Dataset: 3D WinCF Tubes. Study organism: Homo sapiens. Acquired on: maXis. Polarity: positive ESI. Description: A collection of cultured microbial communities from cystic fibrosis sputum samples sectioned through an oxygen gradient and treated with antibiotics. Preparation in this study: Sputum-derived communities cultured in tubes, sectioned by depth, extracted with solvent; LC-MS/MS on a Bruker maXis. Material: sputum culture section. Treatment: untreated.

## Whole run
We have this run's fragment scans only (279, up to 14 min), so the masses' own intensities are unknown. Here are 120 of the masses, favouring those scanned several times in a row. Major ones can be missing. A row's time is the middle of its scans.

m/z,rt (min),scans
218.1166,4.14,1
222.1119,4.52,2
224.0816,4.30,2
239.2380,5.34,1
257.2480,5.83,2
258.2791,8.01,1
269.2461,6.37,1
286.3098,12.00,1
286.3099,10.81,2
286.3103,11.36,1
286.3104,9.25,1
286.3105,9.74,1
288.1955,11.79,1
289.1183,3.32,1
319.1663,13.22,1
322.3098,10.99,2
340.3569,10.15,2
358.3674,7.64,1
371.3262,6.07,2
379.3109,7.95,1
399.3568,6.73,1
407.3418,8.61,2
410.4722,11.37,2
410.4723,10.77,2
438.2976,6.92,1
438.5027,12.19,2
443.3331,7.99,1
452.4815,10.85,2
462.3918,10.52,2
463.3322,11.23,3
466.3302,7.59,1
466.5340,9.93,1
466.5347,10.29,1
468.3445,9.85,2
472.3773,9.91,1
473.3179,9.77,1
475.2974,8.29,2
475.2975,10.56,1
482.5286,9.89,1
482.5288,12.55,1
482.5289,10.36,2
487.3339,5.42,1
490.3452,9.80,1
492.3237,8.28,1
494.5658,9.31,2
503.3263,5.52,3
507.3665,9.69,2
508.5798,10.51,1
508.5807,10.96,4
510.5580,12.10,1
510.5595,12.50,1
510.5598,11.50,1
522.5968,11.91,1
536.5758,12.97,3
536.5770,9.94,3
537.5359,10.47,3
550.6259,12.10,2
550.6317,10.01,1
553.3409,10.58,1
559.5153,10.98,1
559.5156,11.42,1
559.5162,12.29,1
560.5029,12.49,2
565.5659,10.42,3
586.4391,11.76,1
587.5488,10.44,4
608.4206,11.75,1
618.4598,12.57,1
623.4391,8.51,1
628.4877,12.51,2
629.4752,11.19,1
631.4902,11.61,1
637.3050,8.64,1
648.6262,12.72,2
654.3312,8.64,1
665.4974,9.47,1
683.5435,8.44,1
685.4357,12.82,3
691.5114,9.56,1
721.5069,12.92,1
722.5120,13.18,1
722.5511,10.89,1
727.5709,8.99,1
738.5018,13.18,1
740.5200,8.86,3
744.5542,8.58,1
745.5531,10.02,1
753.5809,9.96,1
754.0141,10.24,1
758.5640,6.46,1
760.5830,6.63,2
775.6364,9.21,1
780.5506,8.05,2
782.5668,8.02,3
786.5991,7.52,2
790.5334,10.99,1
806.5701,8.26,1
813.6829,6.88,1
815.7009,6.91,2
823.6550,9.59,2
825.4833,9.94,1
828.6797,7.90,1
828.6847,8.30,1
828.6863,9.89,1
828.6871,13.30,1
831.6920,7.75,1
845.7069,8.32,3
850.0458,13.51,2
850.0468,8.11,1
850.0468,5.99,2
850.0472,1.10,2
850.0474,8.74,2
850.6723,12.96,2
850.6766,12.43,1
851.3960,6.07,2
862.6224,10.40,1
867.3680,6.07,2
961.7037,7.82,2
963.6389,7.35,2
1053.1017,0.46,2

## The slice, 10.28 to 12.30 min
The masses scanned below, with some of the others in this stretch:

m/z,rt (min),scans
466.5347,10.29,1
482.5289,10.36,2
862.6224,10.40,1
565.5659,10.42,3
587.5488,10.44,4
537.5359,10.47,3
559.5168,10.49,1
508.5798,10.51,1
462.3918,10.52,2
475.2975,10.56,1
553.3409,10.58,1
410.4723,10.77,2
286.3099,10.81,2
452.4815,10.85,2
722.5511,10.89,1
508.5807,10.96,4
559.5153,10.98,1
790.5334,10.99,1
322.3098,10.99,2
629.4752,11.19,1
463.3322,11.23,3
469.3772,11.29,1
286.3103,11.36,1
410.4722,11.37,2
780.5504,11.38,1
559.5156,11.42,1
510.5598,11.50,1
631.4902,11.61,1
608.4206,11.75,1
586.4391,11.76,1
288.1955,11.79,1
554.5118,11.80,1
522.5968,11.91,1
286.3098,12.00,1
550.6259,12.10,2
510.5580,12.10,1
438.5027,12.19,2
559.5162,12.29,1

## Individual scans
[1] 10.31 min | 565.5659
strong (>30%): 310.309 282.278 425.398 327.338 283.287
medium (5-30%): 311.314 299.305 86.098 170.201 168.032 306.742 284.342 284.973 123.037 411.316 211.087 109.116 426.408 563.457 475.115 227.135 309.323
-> Tentative composition C36H73N2O2+.

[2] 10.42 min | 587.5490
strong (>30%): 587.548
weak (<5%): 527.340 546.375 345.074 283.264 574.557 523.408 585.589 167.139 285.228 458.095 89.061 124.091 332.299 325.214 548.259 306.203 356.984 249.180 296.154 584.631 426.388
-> Composition C36H72N2NaO2+; not identified further. This ion alone may not settle the call.

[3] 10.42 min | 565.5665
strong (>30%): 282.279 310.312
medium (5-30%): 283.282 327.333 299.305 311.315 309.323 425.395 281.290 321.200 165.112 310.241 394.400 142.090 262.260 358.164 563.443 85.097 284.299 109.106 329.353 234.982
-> Tentative composition C36H73N2O2+.

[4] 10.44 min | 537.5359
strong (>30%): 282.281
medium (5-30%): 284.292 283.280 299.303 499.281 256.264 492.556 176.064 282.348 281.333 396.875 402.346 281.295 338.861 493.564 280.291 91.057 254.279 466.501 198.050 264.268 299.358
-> Tentatively N-[2-(hexadecanoylamino)ethyl]hexadecanamide, CCCCCCCCCCCCCCCC(=O)NCCNC(=O)CCCCCCCCCCCCCCC or a related isomer (C34H68N2O2, [M+H]+). This scan alone may not settle the call.
Chance of each structure for C34H68N2O2 [M+H]+:
N-[2-(hexadecanoylamino)ethyl]hexadecanamide, CCCCCCCCCCCCCCCC(=O)NCCNC(=O)CCCCCCCCCCCCCCC (0.32)
other (0.68)
Peaks:
299.303: C18H39N2O+
284.292: C18H38NO+
282.281: C18H36NO+
281.295: C18H37N2+
264.268: C18H34N+
256.264: C16H34NO+

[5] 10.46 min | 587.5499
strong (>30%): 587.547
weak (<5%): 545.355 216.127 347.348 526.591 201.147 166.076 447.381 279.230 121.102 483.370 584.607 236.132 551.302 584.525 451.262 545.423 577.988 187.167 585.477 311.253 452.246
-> Composition C36H72N2NaO2+; not identified further. This ion alone may not settle the call.

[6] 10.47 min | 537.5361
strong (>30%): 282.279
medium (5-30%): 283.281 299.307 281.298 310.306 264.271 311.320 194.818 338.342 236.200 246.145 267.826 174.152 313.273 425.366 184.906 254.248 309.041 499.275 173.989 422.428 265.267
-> Tentative composition C34H69N2O2+.
Chance of each structure for C34H68N2O2 [M+H]+:
N-[2-(hexadecanoylamino)ethyl]hexadecanamide, CCCCCCCCCCCCCCCC(=O)NCCNC(=O)CCCCCCCCCCCCCCC (0.29)
other (0.71)
Peaks:
338.342: C22H44NO+
299.307: C18H39N2O+
282.279: C18H36NO+
254.248: C16H32NO+
236.200: C15H26NO+

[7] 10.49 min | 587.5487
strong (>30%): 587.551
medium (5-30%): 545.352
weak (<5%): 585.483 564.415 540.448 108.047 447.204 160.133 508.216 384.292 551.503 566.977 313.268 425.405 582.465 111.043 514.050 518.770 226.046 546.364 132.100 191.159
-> Composition C36H72N2NaO2+; not identified further. This ion alone may not settle the call.

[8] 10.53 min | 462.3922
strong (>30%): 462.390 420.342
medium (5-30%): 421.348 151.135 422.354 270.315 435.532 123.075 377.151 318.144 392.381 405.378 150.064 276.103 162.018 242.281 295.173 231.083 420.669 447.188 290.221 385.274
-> Composition C27H53NNaO3+; not identified further. This ion alone may not settle the call.

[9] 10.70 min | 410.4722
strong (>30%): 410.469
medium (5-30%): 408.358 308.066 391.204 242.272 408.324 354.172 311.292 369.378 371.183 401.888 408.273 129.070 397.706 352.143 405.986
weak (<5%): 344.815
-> Tentative composition C28H60N+. This scan alone may not settle the call.

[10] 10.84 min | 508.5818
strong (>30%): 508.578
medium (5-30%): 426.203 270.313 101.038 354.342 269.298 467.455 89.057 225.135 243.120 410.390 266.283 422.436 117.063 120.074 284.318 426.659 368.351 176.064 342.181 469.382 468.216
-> Tentative composition C35H74N+. This scan alone may not settle the call. Much of the strong signal is not assigned to this ion.

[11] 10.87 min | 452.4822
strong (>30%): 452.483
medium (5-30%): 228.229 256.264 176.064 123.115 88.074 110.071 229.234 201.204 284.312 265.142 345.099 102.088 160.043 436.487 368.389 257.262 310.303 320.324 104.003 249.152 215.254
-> Tentative composition C30H62NO+. This scan alone may not settle the call.

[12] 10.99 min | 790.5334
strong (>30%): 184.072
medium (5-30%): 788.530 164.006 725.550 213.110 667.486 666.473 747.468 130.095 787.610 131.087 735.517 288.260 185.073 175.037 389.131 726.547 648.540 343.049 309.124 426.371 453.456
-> C45H77NO8P+; most likely C45H78NO9P as [M+H-H2O]+. No structure assigned.

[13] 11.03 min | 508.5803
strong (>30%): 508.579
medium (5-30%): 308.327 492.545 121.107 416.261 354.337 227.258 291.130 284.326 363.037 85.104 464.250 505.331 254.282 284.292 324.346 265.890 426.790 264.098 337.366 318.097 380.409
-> Tentative composition C35H74N+.

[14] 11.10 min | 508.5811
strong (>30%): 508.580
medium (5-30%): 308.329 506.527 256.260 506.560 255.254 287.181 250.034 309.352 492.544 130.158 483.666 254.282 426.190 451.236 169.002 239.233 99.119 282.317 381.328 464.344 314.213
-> Tentative composition C35H74N+. This scan alone may not settle the call.

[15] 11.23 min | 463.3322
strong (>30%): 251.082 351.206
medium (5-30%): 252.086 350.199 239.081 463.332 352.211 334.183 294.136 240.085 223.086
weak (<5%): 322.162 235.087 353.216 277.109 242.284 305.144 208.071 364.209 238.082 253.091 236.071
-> Tentatively 1,4-bis(octylamino)anthracene-9,10-dione, CCCCCCCCNc1ccc(NCCCCCCCC)c2c1C(=O)c1ccccc1C2=O or a related isomer (C30H42N2O2, [M+H]+). Class: Anthracenes.
Chance of each structure for C30H42N2O2 [M+H]+:
1,4-bis(octylamino)anthracene-9,10-dione, CCCCCCCCNc1ccc(NCCCCCCCC)c2c1C(=O)c1ccccc1C2=O (0.26)
1,4-bis(2-ethylhexylamino)anthracene-9,10-dione, CCCCC(CC)CNc1ccc(NCC(CC)CCCC)c2c1C(=O)c1ccccc1C2=O (0.26)
other (0.48)
Peaks:
463.332: precursor
351.206: C22H27N2O2+
251.082: C15H11N2O2+
239.081: C14H11N2O2+
223.086: C14H11N2O+

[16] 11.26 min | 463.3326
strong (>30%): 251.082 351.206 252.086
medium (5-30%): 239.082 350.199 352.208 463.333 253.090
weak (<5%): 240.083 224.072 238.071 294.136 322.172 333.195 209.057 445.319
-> Tentatively 1,4-bis(octylamino)anthracene-9,10-dione, CCCCCCCCNc1ccc(NCCCCCCCC)c2c1C(=O)c1ccccc1C2=O or a related isomer (C30H42N2O2, [M+H]+). Class: Anthracenes.
Peaks:
463.333: precursor
351.206: C22H27N2O2+
251.082: C15H11N2O2+
239.082: C14H11N2O2+

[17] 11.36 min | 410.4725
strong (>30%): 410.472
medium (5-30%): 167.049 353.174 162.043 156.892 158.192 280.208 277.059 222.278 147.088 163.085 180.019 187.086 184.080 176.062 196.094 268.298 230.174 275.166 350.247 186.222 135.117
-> Tentative composition C28H60N+. This scan alone may not settle the call. Much of the strong signal is not assigned to this ion.

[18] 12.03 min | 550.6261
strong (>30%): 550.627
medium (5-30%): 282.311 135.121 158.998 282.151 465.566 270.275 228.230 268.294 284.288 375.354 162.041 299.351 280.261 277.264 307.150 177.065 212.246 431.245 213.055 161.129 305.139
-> Tentative composition C38H80N+. This scan alone may not settle the call.

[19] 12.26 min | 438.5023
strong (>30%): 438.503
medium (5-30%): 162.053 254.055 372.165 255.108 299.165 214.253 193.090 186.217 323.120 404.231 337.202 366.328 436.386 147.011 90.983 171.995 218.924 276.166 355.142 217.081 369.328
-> Tentative composition C30H64N+. This scan alone may not settle the call.

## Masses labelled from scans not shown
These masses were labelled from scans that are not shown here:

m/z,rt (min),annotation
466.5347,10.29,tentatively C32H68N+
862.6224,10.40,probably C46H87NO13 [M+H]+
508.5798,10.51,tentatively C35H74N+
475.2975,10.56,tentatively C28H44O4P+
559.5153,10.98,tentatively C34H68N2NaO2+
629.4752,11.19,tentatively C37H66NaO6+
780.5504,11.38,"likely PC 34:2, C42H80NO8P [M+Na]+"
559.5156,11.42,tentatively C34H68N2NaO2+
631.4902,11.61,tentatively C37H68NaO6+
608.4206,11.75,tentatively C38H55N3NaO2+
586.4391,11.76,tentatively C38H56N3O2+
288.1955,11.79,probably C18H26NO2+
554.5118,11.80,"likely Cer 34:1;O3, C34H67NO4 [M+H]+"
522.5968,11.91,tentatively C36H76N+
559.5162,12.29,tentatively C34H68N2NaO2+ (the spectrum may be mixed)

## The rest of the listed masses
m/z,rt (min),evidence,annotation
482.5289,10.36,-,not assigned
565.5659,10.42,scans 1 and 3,tentatively C36H73N2O2+
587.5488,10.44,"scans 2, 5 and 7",probably C36H72N2NaO2+
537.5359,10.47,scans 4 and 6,"tentatively N-[2-(hexadecanoylamino)ethyl]hexadecanamide or an isomer, C34H68N2O2 [M+H]+, usually a lab contaminant"
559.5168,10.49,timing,"probably [M+Na]+ of the molecule that gives 537.5359 (tentatively N-[2-(hexadecanoylamino)ethyl]hexadecanamide or an isomer), usually a lab contaminant"
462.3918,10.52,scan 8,probably C27H53NNaO3+
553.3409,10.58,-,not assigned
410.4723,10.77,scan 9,tentatively C28H60N+
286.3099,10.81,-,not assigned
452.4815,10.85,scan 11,tentatively C30H62NO+
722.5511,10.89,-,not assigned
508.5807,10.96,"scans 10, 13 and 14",tentatively C35H74N+ (the spectrum may be mixed)
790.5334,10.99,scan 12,probably C45H78NO9P [M+H-H2O]+
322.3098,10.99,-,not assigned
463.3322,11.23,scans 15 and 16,"tentatively 1,4-bis(octylamino)anthracene-9,10-dione or an isomer, C30H42N2O2 [M+H]+, usually a lab contaminant"
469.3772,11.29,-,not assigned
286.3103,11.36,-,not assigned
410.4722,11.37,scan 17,tentatively C28H60N+ (the spectrum may be mixed)
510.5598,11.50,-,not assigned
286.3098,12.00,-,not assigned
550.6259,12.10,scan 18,tentatively C38H80N+
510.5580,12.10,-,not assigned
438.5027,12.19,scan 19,tentatively C30H64N+

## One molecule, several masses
- At 10.47 min, 2 masses probably come from one molecule, tentatively N-[2-(hexadecanoylamino)ethyl]hexadecanamide or an isomer (C34H68N2O2), usually a lab contaminant: 537.5359 [M+H]+ and 559.5168 [M+Na]+.